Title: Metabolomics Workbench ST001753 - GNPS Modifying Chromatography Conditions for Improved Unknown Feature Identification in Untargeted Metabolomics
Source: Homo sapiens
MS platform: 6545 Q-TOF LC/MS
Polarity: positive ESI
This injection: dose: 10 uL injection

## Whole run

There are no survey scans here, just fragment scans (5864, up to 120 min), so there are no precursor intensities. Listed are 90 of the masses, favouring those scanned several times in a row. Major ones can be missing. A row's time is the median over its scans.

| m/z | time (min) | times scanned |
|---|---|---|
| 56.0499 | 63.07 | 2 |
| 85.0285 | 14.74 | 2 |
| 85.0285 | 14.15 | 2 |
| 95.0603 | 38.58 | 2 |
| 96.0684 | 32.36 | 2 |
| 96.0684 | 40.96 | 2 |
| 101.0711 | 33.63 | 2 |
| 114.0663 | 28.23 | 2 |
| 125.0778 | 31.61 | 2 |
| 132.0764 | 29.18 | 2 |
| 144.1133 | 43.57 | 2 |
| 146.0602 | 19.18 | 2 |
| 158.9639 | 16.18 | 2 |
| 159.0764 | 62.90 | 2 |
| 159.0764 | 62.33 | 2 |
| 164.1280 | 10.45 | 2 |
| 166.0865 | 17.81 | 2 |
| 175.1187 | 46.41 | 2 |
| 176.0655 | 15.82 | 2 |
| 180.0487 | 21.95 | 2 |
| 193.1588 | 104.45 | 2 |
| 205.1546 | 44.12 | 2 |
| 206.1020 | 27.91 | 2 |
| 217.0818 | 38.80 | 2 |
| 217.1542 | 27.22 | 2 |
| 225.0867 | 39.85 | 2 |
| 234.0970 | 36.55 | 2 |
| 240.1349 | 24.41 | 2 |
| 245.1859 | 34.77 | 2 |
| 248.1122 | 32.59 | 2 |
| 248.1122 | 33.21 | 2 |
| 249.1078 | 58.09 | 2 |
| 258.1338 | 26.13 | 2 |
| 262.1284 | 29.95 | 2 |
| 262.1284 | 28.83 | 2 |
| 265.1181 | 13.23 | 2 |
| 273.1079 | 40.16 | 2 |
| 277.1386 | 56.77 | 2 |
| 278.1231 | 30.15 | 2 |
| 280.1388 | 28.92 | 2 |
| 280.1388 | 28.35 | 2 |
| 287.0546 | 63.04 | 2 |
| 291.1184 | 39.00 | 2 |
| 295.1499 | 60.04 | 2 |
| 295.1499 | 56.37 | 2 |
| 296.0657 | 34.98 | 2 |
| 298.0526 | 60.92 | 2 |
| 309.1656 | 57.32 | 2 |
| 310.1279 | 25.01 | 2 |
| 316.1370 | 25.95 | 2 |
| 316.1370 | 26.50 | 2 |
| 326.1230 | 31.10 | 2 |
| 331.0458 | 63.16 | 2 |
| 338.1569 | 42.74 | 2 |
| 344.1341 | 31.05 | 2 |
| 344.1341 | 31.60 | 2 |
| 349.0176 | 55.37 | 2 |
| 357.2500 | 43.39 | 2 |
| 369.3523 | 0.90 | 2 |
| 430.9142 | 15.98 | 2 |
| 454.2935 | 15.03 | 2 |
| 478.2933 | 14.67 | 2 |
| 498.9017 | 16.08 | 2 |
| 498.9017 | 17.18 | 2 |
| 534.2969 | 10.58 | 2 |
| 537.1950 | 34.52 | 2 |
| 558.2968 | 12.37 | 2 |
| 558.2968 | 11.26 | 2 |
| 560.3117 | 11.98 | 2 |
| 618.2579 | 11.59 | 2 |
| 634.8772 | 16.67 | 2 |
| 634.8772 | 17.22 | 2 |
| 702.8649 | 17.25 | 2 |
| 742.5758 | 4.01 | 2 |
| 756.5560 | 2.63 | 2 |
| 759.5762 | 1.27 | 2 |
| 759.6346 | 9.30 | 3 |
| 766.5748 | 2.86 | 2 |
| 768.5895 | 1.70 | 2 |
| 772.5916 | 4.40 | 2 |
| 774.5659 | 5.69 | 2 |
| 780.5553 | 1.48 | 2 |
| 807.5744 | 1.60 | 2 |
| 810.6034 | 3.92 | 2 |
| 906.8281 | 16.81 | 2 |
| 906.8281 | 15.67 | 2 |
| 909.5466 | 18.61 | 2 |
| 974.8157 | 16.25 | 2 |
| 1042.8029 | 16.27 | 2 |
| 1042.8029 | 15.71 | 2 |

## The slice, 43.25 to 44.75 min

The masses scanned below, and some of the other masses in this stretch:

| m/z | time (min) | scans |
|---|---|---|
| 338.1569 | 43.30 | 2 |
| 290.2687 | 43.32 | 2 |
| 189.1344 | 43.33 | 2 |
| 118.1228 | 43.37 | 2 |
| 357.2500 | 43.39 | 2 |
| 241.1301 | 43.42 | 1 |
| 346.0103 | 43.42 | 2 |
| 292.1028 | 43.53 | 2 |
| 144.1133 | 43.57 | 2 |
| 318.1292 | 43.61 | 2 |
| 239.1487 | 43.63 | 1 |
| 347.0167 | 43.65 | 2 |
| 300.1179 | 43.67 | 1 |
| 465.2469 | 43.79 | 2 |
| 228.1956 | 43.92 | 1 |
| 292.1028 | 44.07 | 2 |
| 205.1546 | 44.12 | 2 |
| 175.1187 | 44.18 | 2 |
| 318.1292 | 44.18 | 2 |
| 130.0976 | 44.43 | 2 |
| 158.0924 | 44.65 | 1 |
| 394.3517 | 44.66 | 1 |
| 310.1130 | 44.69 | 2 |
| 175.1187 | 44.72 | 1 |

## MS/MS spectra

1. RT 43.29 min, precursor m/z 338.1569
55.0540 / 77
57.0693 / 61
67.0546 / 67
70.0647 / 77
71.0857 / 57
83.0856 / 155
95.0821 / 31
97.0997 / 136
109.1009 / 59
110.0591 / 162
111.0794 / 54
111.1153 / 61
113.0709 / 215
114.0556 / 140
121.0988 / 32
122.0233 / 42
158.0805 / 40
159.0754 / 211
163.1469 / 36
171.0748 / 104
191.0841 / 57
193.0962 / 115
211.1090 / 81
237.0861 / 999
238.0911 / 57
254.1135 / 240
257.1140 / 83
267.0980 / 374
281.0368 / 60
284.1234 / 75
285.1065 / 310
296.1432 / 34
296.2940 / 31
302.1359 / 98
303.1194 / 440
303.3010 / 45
Likely formula C12H23N3O8 ([M+H]+, ion C12H24N3O8+). Confidence 0.95.
Ranked candidates for C12H23N3O8 [M+H]+:
- NC(=O)NCCCC(NCC(=O)C(O)C(O)C(O)CO)C(=O)O (in silico) 0.12
- NC(=O)NCCCC(NCC1(O)OC(CO)C(O)C1O)C(=O)O (in silico) 0.03
- none of these 0.85
Peak assignments:
- m/z 55.0540 C4H7+
- m/z 57.0693 C4H9+
- m/z 67.0546 C5H7+
- m/z 70.0647 C4H8N+
- m/z 71.0857 C5H11+
- m/z 83.0856 C6H11+
- m/z 109.1009 C8H13+
- m/z 110.0591 C6H8NO+
- m/z 113.0709 C5H9N2O+
- m/z 114.0556 C5H8NO2+
- m/z 122.0233 C6H4NO2+
- m/z 158.0805 C7H12NO3+
- m/z 159.0754 C6H11N2O3+
- m/z 193.0962 C10H13N2O2+
- m/z 237.0861 C11H13N2O4+
- m/z 254.1135 C11H16N3O4+
- m/z 257.1140 C11H17N2O5+
- m/z 267.0980 C12H15N2O5+
- m/z 284.1234 C12H18N3O5+ (3 H2O lost)
- m/z 285.1065 C12H17N2O6+ (2 H2O + NH3 lost)
- m/z 302.1359 C12H20N3O6+ (2 H2O lost)
- m/z 303.1194 C12H19N2O7+ (H2O + NH3 lost)

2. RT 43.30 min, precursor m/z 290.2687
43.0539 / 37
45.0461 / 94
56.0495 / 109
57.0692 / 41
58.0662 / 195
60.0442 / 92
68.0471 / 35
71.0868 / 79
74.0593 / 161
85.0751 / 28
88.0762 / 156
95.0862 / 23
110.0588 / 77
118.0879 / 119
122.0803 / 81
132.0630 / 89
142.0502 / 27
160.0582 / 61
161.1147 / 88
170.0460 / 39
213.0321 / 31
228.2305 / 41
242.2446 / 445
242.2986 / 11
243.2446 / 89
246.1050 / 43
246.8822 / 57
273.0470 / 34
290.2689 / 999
Ion formula C16H36NO3+; adduct and structure open. A better scan would help confirm this.

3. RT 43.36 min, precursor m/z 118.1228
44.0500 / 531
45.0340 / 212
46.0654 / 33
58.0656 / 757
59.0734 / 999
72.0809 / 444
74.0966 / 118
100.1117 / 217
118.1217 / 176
[M+H]+ of C6H15NO, probably N,N-Diethylethanolamine, CCN(CC)CCO. Confidence 0.80. Likely class: Organonitrogen compounds.
Ranked candidates for C6H15NO [M+H]+:
- N,N-Diethylethanolamine, CCN(CC)CCO 0.80
- none of these 0.20
Peak assignments:
- m/z 44.0500 C2H6N+ (C4H10O lost)
- m/z 45.0340 C2H5O+ (C4H11N lost)
- m/z 58.0656 C3H8N+ (C3H8O lost)
- m/z 72.0809 C4H10N+ (C2H6O lost)
- m/z 74.0966 C4H12N+ (C2H4O lost)
- m/z 100.1117 C6H14N+ (H2O lost)
- m/z 118.1217 C6H16NO+ precursor

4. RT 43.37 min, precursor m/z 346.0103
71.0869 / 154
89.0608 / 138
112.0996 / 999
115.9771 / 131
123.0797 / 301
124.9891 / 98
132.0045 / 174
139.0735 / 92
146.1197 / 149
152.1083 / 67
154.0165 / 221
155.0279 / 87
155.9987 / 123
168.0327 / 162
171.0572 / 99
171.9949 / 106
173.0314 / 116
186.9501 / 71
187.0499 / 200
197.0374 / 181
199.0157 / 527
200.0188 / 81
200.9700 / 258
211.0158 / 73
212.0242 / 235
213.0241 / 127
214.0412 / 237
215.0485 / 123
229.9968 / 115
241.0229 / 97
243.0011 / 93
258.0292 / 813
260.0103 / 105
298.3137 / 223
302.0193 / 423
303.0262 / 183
Neutral losses: CO2 to 302.0193, C3H2O3 to 260.0103.

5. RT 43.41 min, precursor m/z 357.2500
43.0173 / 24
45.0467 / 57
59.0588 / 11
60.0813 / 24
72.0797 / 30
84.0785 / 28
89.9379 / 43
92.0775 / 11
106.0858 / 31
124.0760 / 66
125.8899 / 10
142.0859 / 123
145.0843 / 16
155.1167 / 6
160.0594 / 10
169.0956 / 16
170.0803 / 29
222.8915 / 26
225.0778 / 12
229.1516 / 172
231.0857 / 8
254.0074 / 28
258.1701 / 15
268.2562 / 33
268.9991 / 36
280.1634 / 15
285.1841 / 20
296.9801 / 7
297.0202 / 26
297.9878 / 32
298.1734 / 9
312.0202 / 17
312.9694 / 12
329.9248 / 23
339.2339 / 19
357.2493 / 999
Low-mass fragments fit 124.0760 C7H10NO+, 106.0858 C4H12NO2+, 60.0813 C3H10N+, 43.0173 C2H3O+.

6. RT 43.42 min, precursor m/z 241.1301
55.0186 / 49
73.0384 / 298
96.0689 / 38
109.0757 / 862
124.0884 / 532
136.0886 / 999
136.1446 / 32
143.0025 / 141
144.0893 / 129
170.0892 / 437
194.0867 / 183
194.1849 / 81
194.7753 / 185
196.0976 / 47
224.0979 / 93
Tentatively Anserine, Cn1cncc1CC(NC(=O)CCN)C(=O)O or a related isomer (C10H16N4O3, [M+H]+). Confidence 0.60.
Ranked candidates for C10H16N4O3 [M+H]+:
- Anserine, Cn1cncc1CC(NC(=O)CCN)C(=O)O 0.39
- Balenine, Cn1cnc(CC(NC(=O)CCN)C(=O)O)c1 0.14
- none of these 0.47
Peak assignments:
- m/z 55.0186 C3H3O+
- m/z 109.0757 C6H9N2+

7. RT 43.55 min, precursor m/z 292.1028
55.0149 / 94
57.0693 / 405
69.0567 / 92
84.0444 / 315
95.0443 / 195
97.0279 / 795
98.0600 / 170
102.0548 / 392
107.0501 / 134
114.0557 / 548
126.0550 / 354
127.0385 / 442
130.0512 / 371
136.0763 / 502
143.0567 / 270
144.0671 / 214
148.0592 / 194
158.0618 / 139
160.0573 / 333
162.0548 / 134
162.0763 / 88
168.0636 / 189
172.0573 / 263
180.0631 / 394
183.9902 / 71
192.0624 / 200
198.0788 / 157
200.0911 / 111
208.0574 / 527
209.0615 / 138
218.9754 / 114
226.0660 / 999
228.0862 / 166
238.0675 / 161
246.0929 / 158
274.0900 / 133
Ion formula C11H18NO8+; adduct and structure open. Confidence 1.00. Likely class: Carboxylic acids and derivatives.
Peak assignments:
- m/z 57.0693 C4H9+
- m/z 84.0444 C4H6NO+
- m/z 97.0279 C5H5O2+
- m/z 98.0600 C5H8NO+
- m/z 102.0548 C4H8NO2+
- m/z 114.0557 C5H8NO2+
- m/z 126.0550 C6H8NO2+
- m/z 127.0385 C6H7O3+
- m/z 136.0763 C8H10NO+
- m/z 162.0548 C9H8NO2+
- m/z 162.0763 C6H12NO4+
- m/z 200.0911 C9H14NO4+ (C2H4O4 lost)
- m/z 228.0862 C10H14NO5+ (CH2O2 + H2O lost)

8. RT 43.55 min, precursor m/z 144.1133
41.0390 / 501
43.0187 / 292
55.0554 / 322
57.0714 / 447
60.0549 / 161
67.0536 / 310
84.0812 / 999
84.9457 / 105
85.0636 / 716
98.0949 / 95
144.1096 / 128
Likely formula C6H13N3O ([M+H]+, ion C6H14N3O+). Confidence 0.96.
Peak assignments:
- m/z 41.0390 C3H5+
- m/z 43.0187 C2H3O+
- m/z 67.0536 C5H7+ (CH7N3O lost)
- m/z 84.0812 C5H10N+ (CH4N2O lost)

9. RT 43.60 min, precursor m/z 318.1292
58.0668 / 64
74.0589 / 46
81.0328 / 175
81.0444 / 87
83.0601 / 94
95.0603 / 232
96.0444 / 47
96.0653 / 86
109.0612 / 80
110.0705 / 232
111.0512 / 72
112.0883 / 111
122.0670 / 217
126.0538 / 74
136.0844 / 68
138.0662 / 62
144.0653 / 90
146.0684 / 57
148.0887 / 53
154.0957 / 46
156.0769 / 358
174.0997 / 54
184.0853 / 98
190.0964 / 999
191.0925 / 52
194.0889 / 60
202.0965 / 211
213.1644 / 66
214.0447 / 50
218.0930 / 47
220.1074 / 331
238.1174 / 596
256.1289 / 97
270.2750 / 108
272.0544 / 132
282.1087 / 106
Likely formula C12H19N3O7 ([M+H]+, ion C12H20N3O7+). Confidence 0.95. Likely class: Carboxylic acids and derivatives.
Ranked candidates for C12H19N3O7 [M+H]+:
- <small>D</small>-Fructose-<small>L</small>-histidine, O=C(O)C(Cc1cnc[nH]1)NCC(=O)C(O)C(O)C(O)CO 0.19
- N-(1-Deoxy-1-fructosyl)histidine, O=C(O)C(Cc1c[nH]cn1)NCC1(O)OC(CO)C(O)C1O 0.12
- O=C(O)C(Cc1cnc[nH]1)NCC1(O)OCC(O)C(O)C1O 0.05
- none of these 0.64
Peak assignments:
- m/z 81.0328 C5H5O+
- m/z 81.0444 C4H5N2+
- m/z 83.0601 C4H7N2+
- m/z 95.0603 C5H7N2+
- m/z 96.0444 C5H6NO+
- m/z 109.0612 C2H9N2O3+
- m/z 110.0705 C5H8N3+
- m/z 138.0662 C6H8N3O+
- m/z 144.0653 C6H10NO3+
- m/z 156.0769 C6H10N3O2+
- m/z 190.0964 C10H12N3O+
- m/z 202.0965 C11H12N3O+
- m/z 214.0447 C7H8N3O5+
- m/z 218.0930 C11H12N3O2+
- m/z 220.1074 C11H14N3O2+
- m/z 238.1174 C11H16N3O3+ (CH4O4 lost)
- m/z 256.1289 C11H18N3O4+ (CH2O3 lost)
- m/z 282.1087 C12H16N3O5+ (2 H2O lost)

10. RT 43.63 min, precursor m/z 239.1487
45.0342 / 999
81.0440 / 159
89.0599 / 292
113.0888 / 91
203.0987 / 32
Likely pentaethylene glycol, OCCOCCOCCOCCOCCO or a close isomer (C10H22O6, [M+H]+). Confidence 0.85.
Ranked candidates for C10H22O6 [M+H]+:
- pentaethylene glycol, OCCOCCOCCOCCOCCO 0.40
- none of these 0.60
Peak assignments:
- m/z 45.0342 C2H5O+
- m/z 89.0599 C4H9O2+

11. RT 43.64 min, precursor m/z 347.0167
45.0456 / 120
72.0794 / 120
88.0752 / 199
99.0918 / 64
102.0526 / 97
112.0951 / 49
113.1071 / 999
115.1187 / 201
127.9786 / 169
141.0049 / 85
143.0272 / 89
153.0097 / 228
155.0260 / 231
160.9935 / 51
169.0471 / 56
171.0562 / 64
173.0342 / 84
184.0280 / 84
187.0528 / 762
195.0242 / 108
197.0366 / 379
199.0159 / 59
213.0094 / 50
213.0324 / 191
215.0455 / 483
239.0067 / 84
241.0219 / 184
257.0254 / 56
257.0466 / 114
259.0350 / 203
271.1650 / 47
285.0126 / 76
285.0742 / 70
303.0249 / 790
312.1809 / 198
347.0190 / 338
Neutral losses: CO2 to 303.0249. Low-mass fragments fit 113.1071 C6H13N2+, 99.0918 C5H11N2+, 88.0752 C4H10NO+.

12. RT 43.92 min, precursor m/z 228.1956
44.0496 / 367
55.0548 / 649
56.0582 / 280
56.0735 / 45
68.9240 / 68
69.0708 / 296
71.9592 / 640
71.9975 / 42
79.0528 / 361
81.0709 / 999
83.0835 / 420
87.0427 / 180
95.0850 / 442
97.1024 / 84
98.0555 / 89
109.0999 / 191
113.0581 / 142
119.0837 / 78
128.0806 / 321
Ion formula probably C13H26NO2+.

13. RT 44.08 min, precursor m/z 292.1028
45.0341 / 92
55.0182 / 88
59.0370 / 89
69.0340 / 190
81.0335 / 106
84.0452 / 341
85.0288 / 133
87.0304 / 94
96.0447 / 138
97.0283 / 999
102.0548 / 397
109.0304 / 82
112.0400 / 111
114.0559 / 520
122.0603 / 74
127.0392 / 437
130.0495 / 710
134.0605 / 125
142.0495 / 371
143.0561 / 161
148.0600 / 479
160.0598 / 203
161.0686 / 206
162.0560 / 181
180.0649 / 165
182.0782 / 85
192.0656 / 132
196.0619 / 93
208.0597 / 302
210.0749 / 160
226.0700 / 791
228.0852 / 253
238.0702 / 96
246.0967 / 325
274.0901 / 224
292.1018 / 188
Ion formula C11H18NO8+; adduct and structure open. Confidence 1.00. Likely class: Carboxylic acids and derivatives.
Peak assignments:
- m/z 45.0341 C2H5O+
- m/z 55.0182 C3H3O+
- m/z 69.0340 C4H5O+
- m/z 81.0335 C5H5O+
- m/z 84.0452 C4H6NO+
- m/z 85.0288 C4H5O2+
- m/z 96.0447 C5H6NO+
- m/z 97.0283 C5H5O2+
- m/z 102.0548 C4H8NO2+
- m/z 112.0400 C5H6NO2+
- m/z 122.0603 C7H8NO+
- m/z 127.0392 C6H7O3+
- m/z 130.0495 C5H8NO3+
- m/z 134.0605 C8H8NO+
- m/z 142.0495 C6H8NO3+
- m/z 148.0600 C5H10NO4+
- m/z 160.0598 C6H10NO4+
- m/z 180.0649 C9H10NO3+
- m/z 192.0656 C10H10NO3+
- m/z 208.0597 C10H10NO4+
- m/z 210.0749 C10H12NO4+
- m/z 226.0700 C10H12NO5+
- m/z 228.0852 C10H14NO5+ (CH2O2 + H2O lost)
- m/z 238.0702 C11H12NO5+ (3 H2O lost)
- m/z 246.0967 C10H16NO6+ (CH2O2 lost)
- m/z 292.1018 C11H18NO8+ precursor

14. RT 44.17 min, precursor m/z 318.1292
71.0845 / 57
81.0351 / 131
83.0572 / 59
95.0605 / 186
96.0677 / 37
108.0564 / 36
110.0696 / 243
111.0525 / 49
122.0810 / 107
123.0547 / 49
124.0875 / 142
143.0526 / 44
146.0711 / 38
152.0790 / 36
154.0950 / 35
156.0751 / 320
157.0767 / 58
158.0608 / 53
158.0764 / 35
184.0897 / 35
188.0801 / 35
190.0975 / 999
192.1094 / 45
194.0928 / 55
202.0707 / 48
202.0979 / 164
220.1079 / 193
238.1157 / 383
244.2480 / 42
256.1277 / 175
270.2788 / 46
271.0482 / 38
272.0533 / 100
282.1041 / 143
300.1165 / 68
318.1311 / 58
Likely formula C12H19N3O7 ([M+H]+, ion C12H20N3O7+). Confidence 0.95. Likely class: Carboxylic acids and derivatives.
Ranked candidates for C12H19N3O7 [M+H]+:
- <small>D</small>-Fructose-<small>L</small>-histidine, O=C(O)C(Cc1cnc[nH]1)NCC(=O)C(O)C(O)C(O)CO 0.20
- N-(1-Deoxy-1-fructosyl)histidine, O=C(O)C(Cc1c[nH]cn1)NCC1(O)OC(CO)C(O)C1O 0.12
- O=C(O)C(Cc1cnc[nH]1)NCC1(O)OCC(O)C(O)C1O 0.05
- none of these 0.63
Peak assignments:
- m/z 71.0845 C5H11+
- m/z 95.0605 C5H7N2+
- m/z 122.0810 C4H12NO3+
- m/z 123.0547 C6H7N2O+
- m/z 124.0875 C6H10N3+
- m/z 158.0608 C10H8NO+
- m/z 190.0975 C10H12N3O+
- m/z 194.0928 C9H12N3O2+
- m/z 202.0707 C8H12NO5+
- m/z 202.0979 C11H12N3O+
- m/z 220.1079 C11H14N3O2+
- m/z 256.1277 C11H18N3O4+ (CH2O3 lost)
- m/z 318.1311 C12H20N3O7+ precursor

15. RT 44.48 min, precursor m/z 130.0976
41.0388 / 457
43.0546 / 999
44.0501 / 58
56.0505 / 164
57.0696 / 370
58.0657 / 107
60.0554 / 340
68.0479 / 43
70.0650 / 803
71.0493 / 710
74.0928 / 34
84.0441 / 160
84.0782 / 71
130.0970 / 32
Likely formula C5H11N3O ([M+H]+, ion C5H12N3O+). Confidence 0.93.
Ranked candidates:
- 4-guanidinobutanal, N=C(N)NCCCC=O as [M+H]+ 0.34
- 1-(diaminomethylidene)pyrrolidin-1-ium-2-ol, NC(N)=[N+]1CCCC1O as [M+H]+ 0.11
- none of these 0.55
Peak assignments:
- m/z 41.0388 C3H5+ (C2H7N3O lost)
- m/z 43.0546 C3H7+ (C2H5N3O lost)
- m/z 44.0501 C2H6N+ (C3H6N2O lost)
- m/z 57.0696 C4H9+ (CH3N3O lost)
- m/z 58.0657 C3H8N+ (C2H4N2O lost)
- m/z 70.0650 C4H8N+ (CH4N2O lost)
- m/z 71.0493 C4H7O+ (CH5N3 lost)
- m/z 84.0441 C4H6NO+ (CH6N2 lost)
- m/z 130.0970 C5H12N3O+ precursor

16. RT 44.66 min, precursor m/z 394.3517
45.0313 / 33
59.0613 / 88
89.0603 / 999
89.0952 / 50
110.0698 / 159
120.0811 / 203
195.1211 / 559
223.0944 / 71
Ion formula probably C21H48NO5+. Confidence 0.89. Likely class: Organooxygen compounds. A better scan would help confirm this.
Peak assignments:
- m/z 89.0952 C5H13O+

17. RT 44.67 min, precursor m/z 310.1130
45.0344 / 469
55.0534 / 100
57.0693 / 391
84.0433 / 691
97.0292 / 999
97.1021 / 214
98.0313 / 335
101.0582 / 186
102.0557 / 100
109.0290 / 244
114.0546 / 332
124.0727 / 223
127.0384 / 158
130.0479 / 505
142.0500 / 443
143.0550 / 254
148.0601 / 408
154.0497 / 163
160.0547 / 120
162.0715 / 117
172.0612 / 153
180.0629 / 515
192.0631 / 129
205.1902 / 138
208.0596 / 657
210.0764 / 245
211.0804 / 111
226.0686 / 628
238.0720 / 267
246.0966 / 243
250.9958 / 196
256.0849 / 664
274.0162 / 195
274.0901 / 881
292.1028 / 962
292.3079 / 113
Likely formula C11H19NO9 ([M+H]+, ion C11H20NO9+). Confidence 0.71.
Peak assignments:
- m/z 45.0344 C2H5O+
- m/z 55.0534 C4H7+
- m/z 57.0693 C4H9+
- m/z 97.0292 C5H5O2+
- m/z 102.0557 C4H8NO2+
- m/z 109.0290 C6H5O2+
- m/z 114.0546 C5H8NO2+
- m/z 127.0384 C6H7O3+
- m/z 142.0500 C6H8NO3+
- m/z 148.0601 C5H10NO4+
- m/z 154.0497 C7H8NO3+
- m/z 172.0612 C7H10NO4+
- m/z 208.0596 C10H10NO4+
- m/z 210.0764 C10H12NO4+
- m/z 238.0720 C11H12NO5+
- m/z 246.0966 C10H16NO6+ (CH2O2 + H2O lost)
- m/z 292.1028 C11H18NO8+ (H2O lost)

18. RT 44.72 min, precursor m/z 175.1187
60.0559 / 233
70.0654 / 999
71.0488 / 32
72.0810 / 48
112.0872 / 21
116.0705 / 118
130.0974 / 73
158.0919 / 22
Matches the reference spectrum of Arginine. Formula C6H14N4O2, ion [M+H]+, structure N=C(N)NCCCC(N)C(=O)O.
Peak assignments:
- m/z 70.0654 C4H8N+
- m/z 71.0488 C4H7O+
- m/z 72.0810 C4H10N+
- m/z 112.0872 C5H10N3+ (CH5NO2 lost)
- m/z 116.0705 C5H10NO2+ (CH5N3 lost)
- m/z 130.0974 C5H12N3O+ (CH3NO lost)
- m/z 158.0919 C6H12N3O2+ (NH3 lost)

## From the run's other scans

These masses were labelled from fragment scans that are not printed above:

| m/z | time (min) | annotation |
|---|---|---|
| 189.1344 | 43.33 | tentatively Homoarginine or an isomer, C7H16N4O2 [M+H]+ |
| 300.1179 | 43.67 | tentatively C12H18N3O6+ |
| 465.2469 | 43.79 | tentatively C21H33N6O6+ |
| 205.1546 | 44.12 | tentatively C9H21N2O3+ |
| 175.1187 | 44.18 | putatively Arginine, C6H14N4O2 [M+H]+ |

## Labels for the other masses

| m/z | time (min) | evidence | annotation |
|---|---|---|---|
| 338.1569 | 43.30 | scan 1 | probably C12H23N3O8 [M+H]+ |
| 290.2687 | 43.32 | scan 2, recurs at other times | probably C16H36NO3+ (perhaps background, or a peak's tail) |
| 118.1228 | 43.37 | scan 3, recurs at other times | likely N,N-Diethylethanolamine, C6H15NO [M+H]+, usually a lab contaminant (perhaps background, or a peak's tail) |
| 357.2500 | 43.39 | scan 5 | unknown |
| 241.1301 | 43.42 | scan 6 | tentatively Anserine or an isomer, C10H16N4O3 [M+H]+ |
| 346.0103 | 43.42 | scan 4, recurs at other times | unknown (perhaps background, or a peak's tail) |
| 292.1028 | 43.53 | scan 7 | C11H18NO8+ |
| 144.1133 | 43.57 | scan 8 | probably C6H13N3O [M+H]+ |
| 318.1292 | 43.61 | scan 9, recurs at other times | probably C12H19N3O7 [M+H]+ (perhaps background, or a peak's tail) |
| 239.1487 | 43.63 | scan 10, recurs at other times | likely pentaethylene glycol or an isomer, C10H22O6 [M+H]+, usually a lab contaminant (perhaps background, or a peak's tail) |
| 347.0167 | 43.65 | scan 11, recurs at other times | unknown (perhaps background, or a peak's tail) |
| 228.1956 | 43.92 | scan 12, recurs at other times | tentatively C13H26NO2+ (perhaps background, or a peak's tail) |
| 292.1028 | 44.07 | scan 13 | C11H18NO8+ |
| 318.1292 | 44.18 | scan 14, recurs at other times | probably C12H19N3O7 [M+H]+ (perhaps background, or a peak's tail) |
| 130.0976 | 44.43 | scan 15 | probably C5H11N3O [M+H]+ |
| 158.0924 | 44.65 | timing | probably [M+H-NH3]+ of the molecule that gives 175.1187 (putatively Arginine) |
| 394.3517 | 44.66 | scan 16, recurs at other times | tentatively C21H48NO5+ (perhaps background, or a peak's tail) |
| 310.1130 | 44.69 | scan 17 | probably C11H19NO9 [M+H]+ |
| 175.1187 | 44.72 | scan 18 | putatively Arginine, C6H14N4O2 [M+H]+ |

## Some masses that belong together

- At 44.72 min, 2 masses probably come from one molecule, putatively Arginine (C6H14N4O2): 175.1187 [M+H]+ and 158.0924 [M+H-NH3]+.